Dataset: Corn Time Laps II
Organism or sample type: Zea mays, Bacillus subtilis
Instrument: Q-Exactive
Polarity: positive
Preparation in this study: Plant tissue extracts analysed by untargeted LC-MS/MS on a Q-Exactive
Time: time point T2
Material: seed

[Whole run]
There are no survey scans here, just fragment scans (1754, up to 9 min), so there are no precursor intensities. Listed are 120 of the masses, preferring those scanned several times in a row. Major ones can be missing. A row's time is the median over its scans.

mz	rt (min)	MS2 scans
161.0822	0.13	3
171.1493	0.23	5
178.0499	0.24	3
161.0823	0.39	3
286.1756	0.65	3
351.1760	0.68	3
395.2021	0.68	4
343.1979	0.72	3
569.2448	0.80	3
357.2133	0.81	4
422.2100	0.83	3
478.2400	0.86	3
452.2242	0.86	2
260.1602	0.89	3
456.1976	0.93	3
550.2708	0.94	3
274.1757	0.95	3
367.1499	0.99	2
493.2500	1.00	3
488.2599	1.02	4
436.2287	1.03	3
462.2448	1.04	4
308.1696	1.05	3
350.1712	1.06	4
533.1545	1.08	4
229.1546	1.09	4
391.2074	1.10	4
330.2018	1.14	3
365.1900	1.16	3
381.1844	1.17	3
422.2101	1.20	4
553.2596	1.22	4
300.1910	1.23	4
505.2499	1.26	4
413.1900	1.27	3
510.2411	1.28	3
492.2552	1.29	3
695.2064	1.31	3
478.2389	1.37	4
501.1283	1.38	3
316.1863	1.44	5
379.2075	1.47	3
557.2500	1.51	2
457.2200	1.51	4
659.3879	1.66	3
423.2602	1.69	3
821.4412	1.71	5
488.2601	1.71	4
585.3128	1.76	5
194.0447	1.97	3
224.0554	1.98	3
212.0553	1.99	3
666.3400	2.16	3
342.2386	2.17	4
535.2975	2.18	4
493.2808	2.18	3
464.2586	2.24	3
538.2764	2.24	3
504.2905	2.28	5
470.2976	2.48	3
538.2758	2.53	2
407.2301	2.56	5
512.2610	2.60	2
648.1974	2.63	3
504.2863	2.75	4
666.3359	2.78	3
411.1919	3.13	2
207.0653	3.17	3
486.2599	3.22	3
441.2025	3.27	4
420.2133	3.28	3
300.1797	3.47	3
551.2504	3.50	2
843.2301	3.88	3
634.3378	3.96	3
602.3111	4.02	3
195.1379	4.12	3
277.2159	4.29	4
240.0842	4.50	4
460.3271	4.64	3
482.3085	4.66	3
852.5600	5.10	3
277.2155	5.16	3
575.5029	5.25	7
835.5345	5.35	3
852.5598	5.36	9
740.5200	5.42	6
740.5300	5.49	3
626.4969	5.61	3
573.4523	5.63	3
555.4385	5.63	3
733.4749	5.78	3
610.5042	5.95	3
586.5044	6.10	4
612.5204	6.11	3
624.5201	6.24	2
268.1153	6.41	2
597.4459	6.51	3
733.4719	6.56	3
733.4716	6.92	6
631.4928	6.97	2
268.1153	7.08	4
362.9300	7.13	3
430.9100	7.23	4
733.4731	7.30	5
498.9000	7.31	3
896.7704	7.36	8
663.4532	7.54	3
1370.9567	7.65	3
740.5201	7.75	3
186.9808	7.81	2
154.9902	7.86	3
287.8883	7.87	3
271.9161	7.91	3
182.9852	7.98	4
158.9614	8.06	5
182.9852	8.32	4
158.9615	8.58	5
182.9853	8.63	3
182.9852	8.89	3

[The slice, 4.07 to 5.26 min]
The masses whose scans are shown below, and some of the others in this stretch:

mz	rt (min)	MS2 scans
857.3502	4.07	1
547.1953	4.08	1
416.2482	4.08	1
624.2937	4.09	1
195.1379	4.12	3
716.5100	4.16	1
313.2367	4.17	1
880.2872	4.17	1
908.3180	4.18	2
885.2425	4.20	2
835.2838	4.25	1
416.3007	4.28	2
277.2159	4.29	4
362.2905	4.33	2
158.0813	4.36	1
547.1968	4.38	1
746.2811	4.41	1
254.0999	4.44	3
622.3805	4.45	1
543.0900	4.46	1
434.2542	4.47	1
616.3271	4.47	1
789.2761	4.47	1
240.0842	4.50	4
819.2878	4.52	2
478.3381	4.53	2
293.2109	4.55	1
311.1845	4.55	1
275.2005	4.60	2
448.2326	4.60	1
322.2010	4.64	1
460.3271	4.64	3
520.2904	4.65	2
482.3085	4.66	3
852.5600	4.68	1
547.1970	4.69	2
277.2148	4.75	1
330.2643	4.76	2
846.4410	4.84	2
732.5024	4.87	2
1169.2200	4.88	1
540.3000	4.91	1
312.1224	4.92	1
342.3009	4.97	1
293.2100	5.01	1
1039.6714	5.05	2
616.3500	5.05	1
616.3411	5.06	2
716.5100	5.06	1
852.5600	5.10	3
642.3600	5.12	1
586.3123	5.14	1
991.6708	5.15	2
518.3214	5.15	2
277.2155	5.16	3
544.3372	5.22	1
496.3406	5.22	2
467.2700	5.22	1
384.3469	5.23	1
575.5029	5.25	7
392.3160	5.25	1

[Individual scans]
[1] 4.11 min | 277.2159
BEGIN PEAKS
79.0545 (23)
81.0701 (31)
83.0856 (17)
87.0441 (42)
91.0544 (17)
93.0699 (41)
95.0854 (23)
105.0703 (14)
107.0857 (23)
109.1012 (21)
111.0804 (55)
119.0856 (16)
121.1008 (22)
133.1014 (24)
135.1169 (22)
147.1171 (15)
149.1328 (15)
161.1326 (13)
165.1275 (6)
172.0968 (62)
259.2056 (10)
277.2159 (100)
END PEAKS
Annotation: The ion is C18H29O2+.
Annotated peaks: 277.2159 = C18H29O2+ precursor; 259.2056 = C18H27O+ loss of H2O; 165.1275 = C11H17O+; 161.1326 = C12H17+; 149.1328 = C11H17+; 147.1171 = C11H15+; 135.1169 = C10H15+; 133.1014 = C10H13+; 121.1008 = C9H13+; 119.0856 = C9H11+; 111.0804 = C7H11O+; 109.1012 = C8H13+; 107.0857 = C8H11+; 105.0703 = C8H9+; 95.0854 = C7H11+; 93.0699 = C7H9+; 91.0544 = C7H7+; 87.0441 = C4H7O2+; 83.0856 = C6H11+; 81.0701 = C6H9+; 79.0545 = C6H7+

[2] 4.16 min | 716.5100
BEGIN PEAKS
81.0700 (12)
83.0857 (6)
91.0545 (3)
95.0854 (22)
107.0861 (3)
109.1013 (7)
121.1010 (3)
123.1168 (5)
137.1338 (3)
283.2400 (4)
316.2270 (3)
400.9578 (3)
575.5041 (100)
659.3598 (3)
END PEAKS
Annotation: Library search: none. Tentative formulas, best first: C42H70NO8+ 0.37. By mass alone: 123.1168 C9H15+, 109.1013 C8H13+, 95.0854 C7H11+, 83.0857 C6H11+, 81.0700 C6H9+.

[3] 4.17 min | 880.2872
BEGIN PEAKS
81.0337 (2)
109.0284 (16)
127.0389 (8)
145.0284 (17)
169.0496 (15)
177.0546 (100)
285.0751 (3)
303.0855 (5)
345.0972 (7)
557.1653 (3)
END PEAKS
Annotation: [M+NH4]+ of C40H46O21; a weak lead is COc1cc(C=CC(=O)OCC2OC(COC(C)=O)(OC3OC(COC(C)=O)C(O)C(OC(C)=O)C3OC(C)=O)C(OC(=O)C=Cc3ccc(O)c(OC)c3)C2O)ccc1O or something close to it. Class: Carboxylic acids and derivatives.
Annotated peaks: 345.0972 = C18H17O7+; 303.0855 = C16H15O6+; 177.0546 = C10H9O3+; 169.0496 = C8H9O4+; 145.0284 = C9H5O2+; 127.0389 = C6H7O3+; 109.0284 = C6H5O2+

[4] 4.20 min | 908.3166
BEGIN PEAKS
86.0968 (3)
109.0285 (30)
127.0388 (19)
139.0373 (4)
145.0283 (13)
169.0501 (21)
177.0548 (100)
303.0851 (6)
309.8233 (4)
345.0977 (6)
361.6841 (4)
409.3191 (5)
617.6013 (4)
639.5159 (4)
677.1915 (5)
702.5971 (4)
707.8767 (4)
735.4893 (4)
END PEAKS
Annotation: C42H54NO21+; most likely C42H50O21 as [M+NH4]+. No structure assigned.
Annotated peaks: 677.1915 = C28H37O19+; 345.0977 = C18H17O7+; 303.0851 = C16H15O6+; 177.0548 = C10H9O3+; 169.0501 = C8H9O4+; 145.0283 = C9H5O2+; 127.0388 = C6H7O3+; 109.0285 = C6H5O2+

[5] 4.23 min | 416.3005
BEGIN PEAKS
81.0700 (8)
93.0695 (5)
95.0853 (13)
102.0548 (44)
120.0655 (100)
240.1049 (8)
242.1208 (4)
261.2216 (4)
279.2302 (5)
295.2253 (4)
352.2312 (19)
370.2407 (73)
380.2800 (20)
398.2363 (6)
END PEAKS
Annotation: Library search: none. Formula: undetermined. Losses from the precursor: 2 H2O to 380.2800. By mass alone: 120.0655 C4H10NO3+, 102.0548 C4H8NO2+, 95.0853 C7H11+, 93.0695 C7H9+, 81.0700 C6H9+.

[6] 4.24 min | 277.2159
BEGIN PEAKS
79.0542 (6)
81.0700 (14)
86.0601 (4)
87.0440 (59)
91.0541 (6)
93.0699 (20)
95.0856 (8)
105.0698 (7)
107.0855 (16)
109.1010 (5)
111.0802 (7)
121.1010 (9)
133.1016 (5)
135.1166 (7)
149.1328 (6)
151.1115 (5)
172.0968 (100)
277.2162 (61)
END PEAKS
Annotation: The ion is C18H29O2+. A better scan would help confirm this.
Annotated peaks: 277.2162 = C18H29O2+ precursor; 151.1115 = C10H15O+; 149.1328 = C11H17+; 135.1166 = C10H15+; 133.1016 = C10H13+; 121.1010 = C9H13+; 111.0802 = C7H11O+; 109.1010 = C8H13+; 107.0855 = C8H11+; 105.0698 = C8H9+; 95.0856 = C7H11+; 93.0699 = C7H9+; 91.0541 = C7H7+; 87.0440 = C4H7O2+; 81.0700 = C6H9+; 79.0542 = C6H7+

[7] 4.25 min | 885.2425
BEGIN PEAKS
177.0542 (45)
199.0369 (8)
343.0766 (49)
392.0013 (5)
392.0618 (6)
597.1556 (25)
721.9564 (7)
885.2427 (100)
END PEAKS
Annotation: Elutes with scan 3, and together they fit one molecule, C40H46O21, as [M+NH4]+ there and [M+Na]+ here. [M+Na]+ of C40H46O21; a weak lead is COc1cc(C=CC(=O)OCC2OC(COC(C)=O)(OC3OC(COC(C)=O)C(O)C(OC(C)=O)C3OC(C)=O)C(OC(=O)C=Cc3ccc(O)c(OC)c3)C2O)ccc1O or something close to it. Class: Carboxylic acids and derivatives.
Annotated peaks: 885.2427 = C40H46NaO21+ precursor; 597.1556 = C28H30NaO13+; 199.0369 = C10H8NaO3+; 177.0542 = C10H9O3+

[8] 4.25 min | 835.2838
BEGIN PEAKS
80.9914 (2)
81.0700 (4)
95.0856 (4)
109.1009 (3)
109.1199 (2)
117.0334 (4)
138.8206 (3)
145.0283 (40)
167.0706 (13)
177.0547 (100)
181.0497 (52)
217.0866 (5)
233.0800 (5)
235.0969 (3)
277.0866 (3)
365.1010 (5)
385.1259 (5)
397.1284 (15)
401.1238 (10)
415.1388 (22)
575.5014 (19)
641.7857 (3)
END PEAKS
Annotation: Ion formula probably C43H47O17+.
Annotated peaks: 415.1388 = C22H23O8+; 401.1238 = C21H21O8+; 397.1284 = C22H21O7+; 385.1259 = C21H21O7+; 365.1010 = C21H17O6+; 233.0800 = C13H13O4+; 217.0866 = C13H13O3+; 181.0497 = C9H9O4+; 177.0547 = C10H9O3+; 167.0706 = C9H11O3+; 145.0283 = C9H5O2+; 117.0334 = C8H5O+; 81.0700 = C6H9+

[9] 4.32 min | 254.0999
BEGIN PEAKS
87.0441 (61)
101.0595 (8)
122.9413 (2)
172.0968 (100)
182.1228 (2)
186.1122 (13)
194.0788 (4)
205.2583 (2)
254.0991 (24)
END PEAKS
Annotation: [M+Na]+ of C10H17NO5; best candidate, uncertain: 2-[acetyl(2-acetyloxyethyl)amino]ethyl acetate, CC(=O)OCCN(CCOC(C)=O)C(C)=O. Class: Carboxylic acids and derivatives.
Annotated peaks: 254.0991 = C10H17NNaO5+ precursor; 194.0788 = C8H13NNaO3+ loss of C2H4O2; 186.1122 = C9H16NO3+ loss of CHNaO2; 172.0968 = C8H14NO3+ loss of C2H3NaO2; 101.0595 = C5H9O2+; 87.0441 = C4H7O2+
Chance of each structure for C10H17NO5 [M+Na]+: 2-[acetyl(2-acetyloxyethyl)amino]ethyl acetate, CC(=O)OCCN(CCOC(C)=O)C(C)=O: 0.65; other: 0.35

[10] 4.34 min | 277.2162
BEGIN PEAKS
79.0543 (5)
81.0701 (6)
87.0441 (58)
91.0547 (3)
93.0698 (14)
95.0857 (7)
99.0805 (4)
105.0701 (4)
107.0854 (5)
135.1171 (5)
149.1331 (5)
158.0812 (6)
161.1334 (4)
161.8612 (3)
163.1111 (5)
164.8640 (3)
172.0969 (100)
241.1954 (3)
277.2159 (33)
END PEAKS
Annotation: The ion is C18H29O2+. A better scan would help confirm this.

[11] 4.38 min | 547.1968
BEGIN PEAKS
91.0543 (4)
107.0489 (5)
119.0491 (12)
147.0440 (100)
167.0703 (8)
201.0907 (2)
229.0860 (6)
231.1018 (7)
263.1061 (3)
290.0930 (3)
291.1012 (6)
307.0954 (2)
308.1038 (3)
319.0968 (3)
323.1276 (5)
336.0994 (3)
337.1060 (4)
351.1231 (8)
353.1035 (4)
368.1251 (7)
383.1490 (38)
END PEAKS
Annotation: C31H31O9+; most likely C31H30O9 as [M+H]+. No structure assigned.
Annotated peaks: 383.1490 = C22H23O6+; 351.1231 = C21H19O5+; 337.1060 = C20H17O5+; 323.1276 = C20H19O4+; 291.1012 = C19H15O3+; 231.1018 = C14H15O3+; 229.0860 = C14H13O3+; 167.0703 = C9H11O3+; 147.0440 = C9H7O2+; 119.0491 = C8H7O+; 107.0489 = C7H7O+; 91.0543 = C7H7+

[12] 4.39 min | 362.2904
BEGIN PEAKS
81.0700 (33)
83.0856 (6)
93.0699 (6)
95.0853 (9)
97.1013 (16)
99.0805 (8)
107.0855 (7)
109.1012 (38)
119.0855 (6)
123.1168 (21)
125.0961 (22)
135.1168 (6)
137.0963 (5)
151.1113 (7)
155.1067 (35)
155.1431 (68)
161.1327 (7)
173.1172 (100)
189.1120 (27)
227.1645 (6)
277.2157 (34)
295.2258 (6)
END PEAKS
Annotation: Likely the lipid FA 19:1;O3 (C19H36O5, [M+NH4]+).
Annotated peaks: 295.2258 = C18H31O3+; 277.2157 = C18H29O2+; 189.1120 = C9H17O4+; 173.1172 = C9H17O3+; 161.1327 = C12H17+; 155.1431 = C10H19O+; 155.1067 = C9H15O2+; 151.1113 = C10H15O+; 137.0963 = C9H13O+; 135.1168 = C10H15+; 125.0961 = C8H13O+; 123.1168 = C9H15+; 119.0855 = C9H11+; 109.1012 = C8H13+; 107.0855 = C8H11+; 99.0805 = C6H11O+; 97.1013 = C7H13+; 95.0853 = C7H11+; 93.0699 = C7H9+; 83.0856 = C6H11+; 81.0700 = C6H9+

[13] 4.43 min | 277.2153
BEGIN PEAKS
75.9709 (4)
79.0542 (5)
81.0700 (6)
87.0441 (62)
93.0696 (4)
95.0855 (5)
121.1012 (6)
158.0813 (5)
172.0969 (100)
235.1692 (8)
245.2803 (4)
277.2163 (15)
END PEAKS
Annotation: Ion formula probably C18H29O2+. A better scan would help confirm this. Much of the strong signal is not assigned to this ion.

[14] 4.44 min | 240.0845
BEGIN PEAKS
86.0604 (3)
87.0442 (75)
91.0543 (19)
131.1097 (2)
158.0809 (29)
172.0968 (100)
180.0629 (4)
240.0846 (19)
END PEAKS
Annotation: C9H15NNaO5+; most likely C9H15NO5 as [M+Na]+. No structure assigned. Class: Carboxylic acids and derivatives. This ion alone may not settle the call.
Annotated peaks: 240.0846 = C9H15NNaO5+ precursor; 180.0629 = C7H11NNaO3+ loss of C2H4O2; 172.0968 = C8H14NO3+ loss of CHNaO2; 158.0809 = C7H12NO3+ loss of C2H3NaO2; 91.0543 = C7H7+; 87.0442 = C4H7O2+

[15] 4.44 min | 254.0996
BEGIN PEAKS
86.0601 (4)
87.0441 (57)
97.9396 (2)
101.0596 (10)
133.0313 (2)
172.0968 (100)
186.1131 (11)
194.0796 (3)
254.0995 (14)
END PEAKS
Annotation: [M+Na]+ of C10H17NO5; best candidate, uncertain: 2-[acetyl(2-acetyloxyethyl)amino]ethyl acetate, CC(=O)OCCN(CCOC(C)=O)C(C)=O.
Annotated peaks: 254.0995 = C10H17NNaO5+ precursor; 186.1131 = C9H16NO3+ loss of CHNaO2; 172.0968 = C8H14NO3+ loss of C2H3NaO2; 101.0596 = C5H9O2+; 87.0441 = C4H7O2+; 86.0601 = C4H8NO+
Chance of each structure for C10H17NO5 [M+Na]+: 2-[acetyl(2-acetyloxyethyl)amino]ethyl acetate, CC(=O)OCCN(CCOC(C)=O)C(C)=O: 0.65; other: 0.35

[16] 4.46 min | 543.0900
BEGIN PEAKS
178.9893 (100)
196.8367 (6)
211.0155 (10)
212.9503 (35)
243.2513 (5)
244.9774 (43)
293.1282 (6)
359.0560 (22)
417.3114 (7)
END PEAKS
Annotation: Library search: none. Tentative formulas, best first: C24H24KO12+ 0.29; C21H23N2O13S+ 0.15.

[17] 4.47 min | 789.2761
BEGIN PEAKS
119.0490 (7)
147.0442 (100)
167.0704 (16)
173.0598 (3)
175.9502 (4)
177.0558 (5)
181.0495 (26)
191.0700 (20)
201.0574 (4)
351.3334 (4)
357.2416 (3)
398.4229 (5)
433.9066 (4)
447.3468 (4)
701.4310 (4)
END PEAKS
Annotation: Ion formula probably C42H45O15+.
Annotated peaks: 191.0700 = C11H11O3+; 181.0495 = C9H9O4+; 177.0558 = C10H9O3+; 167.0704 = C9H11O3+; 147.0442 = C9H7O2+; 119.0490 = C8H7O+
Chance of each structure for C42H44O15 [M+H]+: COc1cc(C(O)C(COC(=O)C=Cc2ccc(O)cc2)Oc2c(OC)cc(C3OCC4C(c5cc(OC)c6c(c5)OCO6)OCC34)cc2OC)cc(OC)c1O (in silico): 0.05; COc1cc(C(=O)C(COC(=O)C=Cc2ccc(O)cc2)Oc2c(OC)cc(C3OCC4C(c5cc(OC)c(O)c(OC)c5)OCC34)cc2OC)cc(OC)c1O (in silico): 0.05; other: 0.90

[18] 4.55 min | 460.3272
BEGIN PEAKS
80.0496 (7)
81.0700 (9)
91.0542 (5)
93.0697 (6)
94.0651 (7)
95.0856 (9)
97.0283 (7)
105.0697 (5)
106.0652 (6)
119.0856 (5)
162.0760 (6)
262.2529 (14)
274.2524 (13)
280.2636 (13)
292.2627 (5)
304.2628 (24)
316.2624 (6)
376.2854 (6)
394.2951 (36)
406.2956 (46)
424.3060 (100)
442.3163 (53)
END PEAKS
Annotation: C24H46NO7+; most likely C24H45NO7 as [M+H]+. No structure assigned.
Annotated peaks: 442.3163 = C24H44NO6+ loss of H2O; 424.3060 = C24H42NO5+ loss of 2 H2O; 406.2956 = C24H40NO4+ loss of 3 H2O; 394.2951 = C23H40NO4+; 376.2854 = C23H38NO3+; 316.2624 = C21H34NO+; 292.2627 = C19H34NO+; 280.2636 = C18H34NO+; 262.2529 = C18H32N+; 162.0760 = C6H12NO4+; 119.0856 = C9H11+; 106.0652 = C7H8N+; 105.0697 = C8H9+; 97.0283 = C5H5O2+; 95.0856 = C7H11+; 94.0651 = C6H8N+; 93.0697 = C7H9+; 91.0542 = C7H7+; 81.0700 = C6H9+; 80.0496 = C5H6N+

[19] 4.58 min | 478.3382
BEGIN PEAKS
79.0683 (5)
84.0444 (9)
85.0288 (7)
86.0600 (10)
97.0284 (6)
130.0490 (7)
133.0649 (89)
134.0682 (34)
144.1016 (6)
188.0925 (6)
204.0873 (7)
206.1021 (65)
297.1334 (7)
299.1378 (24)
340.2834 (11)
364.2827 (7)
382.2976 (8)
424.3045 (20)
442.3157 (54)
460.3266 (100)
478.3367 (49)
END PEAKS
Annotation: Ion formula probably C24H48NO8+. A better scan would help confirm this.
Annotated peaks: 478.3367 = C24H48NO8+ precursor; 460.3266 = C24H46NO7+ loss of H2O; 442.3157 = C24H44NO6+ loss of 2 H2O; 424.3045 = C24H42NO5+ loss of 3 H2O; 382.2976 = C22H40NO4+; 364.2827 = C22H38NO3+; 340.2834 = C20H38NO3+; 206.1021 = C8H16NO5+; 204.0873 = C8H14NO5+; 188.0925 = C8H14NO4+; 144.1016 = C7H14NO2+; 133.0649 = C9H9O+; 130.0490 = C5H8NO3+; 97.0284 = C5H5O2+; 86.0600 = C4H8NO+; 85.0288 = C4H5O2+; 84.0444 = C4H6NO+

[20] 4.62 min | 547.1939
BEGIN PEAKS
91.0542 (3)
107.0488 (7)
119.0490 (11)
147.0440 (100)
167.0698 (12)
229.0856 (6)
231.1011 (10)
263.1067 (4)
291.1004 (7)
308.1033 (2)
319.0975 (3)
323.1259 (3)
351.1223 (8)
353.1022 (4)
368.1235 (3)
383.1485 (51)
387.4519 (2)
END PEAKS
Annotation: C31H31O9+; most likely C31H30O9 as [M+H]+. No structure assigned.
Annotated peaks: 383.1485 = C22H23O6+; 351.1223 = C21H19O5+; 291.1004 = C19H15O3+; 231.1011 = C14H15O3+; 229.0856 = C14H13O3+; 167.0698 = C9H11O3+; 147.0440 = C9H7O2+; 119.0490 = C8H7O+; 107.0488 = C7H7O+

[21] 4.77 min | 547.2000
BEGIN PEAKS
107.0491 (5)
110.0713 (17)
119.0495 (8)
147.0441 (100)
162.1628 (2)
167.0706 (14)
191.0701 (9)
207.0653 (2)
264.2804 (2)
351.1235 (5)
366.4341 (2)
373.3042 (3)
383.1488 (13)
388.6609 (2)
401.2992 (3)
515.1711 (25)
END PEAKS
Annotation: Ion formula probably C31H31O9+.
Annotated peaks: 515.1711 = C30H27O8+ loss of CH4O; 383.1488 = C22H23O6+; 351.1235 = C21H19O5+; 191.0701 = C11H11O3+; 167.0706 = C9H11O3+; 147.0441 = C9H7O2+; 119.0495 = C8H7O+; 107.0491 = C7H7O+

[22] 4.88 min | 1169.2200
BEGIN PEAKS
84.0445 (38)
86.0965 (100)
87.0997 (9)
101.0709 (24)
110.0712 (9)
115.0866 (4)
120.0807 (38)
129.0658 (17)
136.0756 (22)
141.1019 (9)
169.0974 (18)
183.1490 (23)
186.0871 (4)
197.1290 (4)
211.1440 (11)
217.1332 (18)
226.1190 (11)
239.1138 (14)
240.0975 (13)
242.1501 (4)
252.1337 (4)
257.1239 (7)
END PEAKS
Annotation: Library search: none. Formula: undetermined. By mass alone: 129.0658 C5H9N2O2+, 120.0807 C8H10N+, 101.0709 C4H9N2O+, 86.0965 C5H12N+, 84.0445 C4H6NO+.

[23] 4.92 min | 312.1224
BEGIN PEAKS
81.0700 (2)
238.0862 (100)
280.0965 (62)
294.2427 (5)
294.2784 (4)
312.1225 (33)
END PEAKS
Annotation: Ion formula probably C18H18NO4+. The call may need more than this one scan.
Annotated peaks: 312.1225 = C18H18NO4+ precursor; 280.0965 = C17H14NO3+ loss of CH4O; 238.0862 = C15H12NO2+ loss of C3H6O2

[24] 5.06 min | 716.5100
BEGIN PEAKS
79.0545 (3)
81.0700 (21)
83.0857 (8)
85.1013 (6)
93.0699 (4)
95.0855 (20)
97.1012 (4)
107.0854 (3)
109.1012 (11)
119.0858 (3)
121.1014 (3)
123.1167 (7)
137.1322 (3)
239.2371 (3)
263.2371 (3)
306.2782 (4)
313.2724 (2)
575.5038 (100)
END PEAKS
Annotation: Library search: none. Tentative formulas, best first: C42H70NO8+ 0.32. By mass alone: 123.1167 C9H15+, 109.1012 C8H13+, 95.0855 C7H11+, 85.1013 C6H13+, 83.0857 C6H11+, 81.0700 C6H9+.

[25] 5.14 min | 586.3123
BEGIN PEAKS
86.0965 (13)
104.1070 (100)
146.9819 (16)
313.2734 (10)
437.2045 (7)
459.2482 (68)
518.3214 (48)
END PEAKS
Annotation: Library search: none. Formula: undetermined. By mass alone: 104.1070 C5H14NO+, 86.0965 C5H12N+.

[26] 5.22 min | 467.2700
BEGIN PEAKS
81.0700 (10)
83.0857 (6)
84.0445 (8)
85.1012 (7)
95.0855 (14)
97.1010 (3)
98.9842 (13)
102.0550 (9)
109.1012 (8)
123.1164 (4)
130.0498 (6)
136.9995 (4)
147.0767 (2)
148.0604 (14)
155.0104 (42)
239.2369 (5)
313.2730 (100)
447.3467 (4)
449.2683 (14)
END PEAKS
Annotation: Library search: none. Formula: undetermined. By mass alone: 130.0498 C5H8NO3+, 109.1012 C8H13+, 102.0550 C4H8NO2+, 95.0855 C7H11+, 85.1012 C6H13+, 84.0445 C4H6NO+, 83.0857 C6H11+, 81.0700 C6H9+.

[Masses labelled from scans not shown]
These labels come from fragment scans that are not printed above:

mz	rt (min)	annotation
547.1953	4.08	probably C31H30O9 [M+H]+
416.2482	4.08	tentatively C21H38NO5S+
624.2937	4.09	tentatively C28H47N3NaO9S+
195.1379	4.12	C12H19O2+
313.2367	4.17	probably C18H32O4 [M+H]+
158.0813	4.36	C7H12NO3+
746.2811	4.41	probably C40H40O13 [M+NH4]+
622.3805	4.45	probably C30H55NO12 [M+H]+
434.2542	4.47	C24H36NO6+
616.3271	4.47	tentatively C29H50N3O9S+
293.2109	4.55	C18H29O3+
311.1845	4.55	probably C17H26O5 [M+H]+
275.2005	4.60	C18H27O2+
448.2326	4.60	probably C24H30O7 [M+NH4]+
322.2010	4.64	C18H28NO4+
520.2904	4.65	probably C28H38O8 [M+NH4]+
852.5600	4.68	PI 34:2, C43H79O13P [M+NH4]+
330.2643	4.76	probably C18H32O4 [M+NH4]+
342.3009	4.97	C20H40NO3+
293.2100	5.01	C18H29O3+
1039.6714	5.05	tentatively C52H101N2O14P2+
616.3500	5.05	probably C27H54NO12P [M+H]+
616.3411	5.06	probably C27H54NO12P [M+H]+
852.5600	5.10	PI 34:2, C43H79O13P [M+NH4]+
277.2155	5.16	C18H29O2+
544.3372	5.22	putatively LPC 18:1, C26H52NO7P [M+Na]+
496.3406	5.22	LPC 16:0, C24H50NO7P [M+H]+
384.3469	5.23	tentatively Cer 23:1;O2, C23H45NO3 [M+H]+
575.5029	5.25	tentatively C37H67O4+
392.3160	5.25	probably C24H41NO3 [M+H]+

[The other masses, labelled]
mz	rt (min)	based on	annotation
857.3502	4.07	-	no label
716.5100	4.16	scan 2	no label
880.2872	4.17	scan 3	tentatively COc1cc(C=CC(=O)OCC2OC(COC(C)=O)(OC3OC(COC(C)=O)C(O)C(OC(C)=O)C3OC(C)=O)C(OC(=O)C=Cc3ccc(O)c(OC)c3)C2O)ccc1O or an isomer, C40H46O21 [M+NH4]+
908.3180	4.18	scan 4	probably C42H50O21 [M+NH4]+
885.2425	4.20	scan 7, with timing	probably [M+Na]+ of the molecule that gives 880.2872 (C40H46O21)
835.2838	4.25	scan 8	tentatively C43H47O17+
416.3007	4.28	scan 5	no label
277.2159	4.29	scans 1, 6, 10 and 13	C18H29O2+
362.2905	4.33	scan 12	likely FA 19:1;O3, C19H36O5 [M+NH4]+
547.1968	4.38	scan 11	probably C31H30O9 [M+H]+
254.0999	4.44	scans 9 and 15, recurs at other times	tentatively 2-[acetyl(2-acetyloxyethyl)amino]ethyl acetate, C10H17NO5 [M+Na]+, usually a lab contaminant (perhaps background, or a peak's tail)
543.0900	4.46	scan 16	no label
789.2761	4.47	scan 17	tentatively C42H45O15+
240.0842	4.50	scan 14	probably C9H15NO5 [M+Na]+
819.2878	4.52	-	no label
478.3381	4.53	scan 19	tentatively C24H48NO8+
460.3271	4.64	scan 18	probably C24H45NO7 [M+H]+
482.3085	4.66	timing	probably [M+Na]+ of the molecule that gives 460.3271 (C24H45NO7)
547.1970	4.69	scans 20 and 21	probably C31H30O9 [M+H]+
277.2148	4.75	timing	probably [M+H-2H2O]+ of the molecule that gives 330.2643 (C18H32O4)
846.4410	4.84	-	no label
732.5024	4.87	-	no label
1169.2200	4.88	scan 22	no label
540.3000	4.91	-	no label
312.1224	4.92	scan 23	tentatively C18H18NO4+
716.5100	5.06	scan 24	no label
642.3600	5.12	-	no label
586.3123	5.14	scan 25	no label
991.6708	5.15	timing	probably [2M+H]+ of the molecule that gives 496.3406 (LPC 16:0)
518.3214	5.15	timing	probably [M+Na]+ of the molecule that gives 496.3406 (LPC 16:0)
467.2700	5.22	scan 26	no label

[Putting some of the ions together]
- At 4.17 min, 2 masses probably come from one molecule, tentatively COc1cc(C=CC(=O)OCC2OC(COC(C)=O)(OC3OC(COC(C)=O)C(O)C(OC(C)=O)C3OC(C)=O)C(OC(=O)C=Cc3ccc(O)c(OC)c3)C2O)ccc1O or an isomer (C40H46O21): 880.2872 [M+NH4]+ and 885.2425 [M+Na]+.
- At 4.64 min, 2 masses probably come from one molecule, C24H45NO7: 460.3271 [M+H]+ and 482.3085 [M+Na]+.
- At 4.76 min, 2 masses probably come from one molecule, C18H32O4: 330.2643 [M+NH4]+ and 277.2148 [M+H-2H2O]+.
- At 5.22 min, 3 masses probably come from one molecule, LPC 16:0 (C24H50NO7P): 496.3406 [M+H]+, 518.3214 [M+Na]+ and 991.6708 [2M+H]+.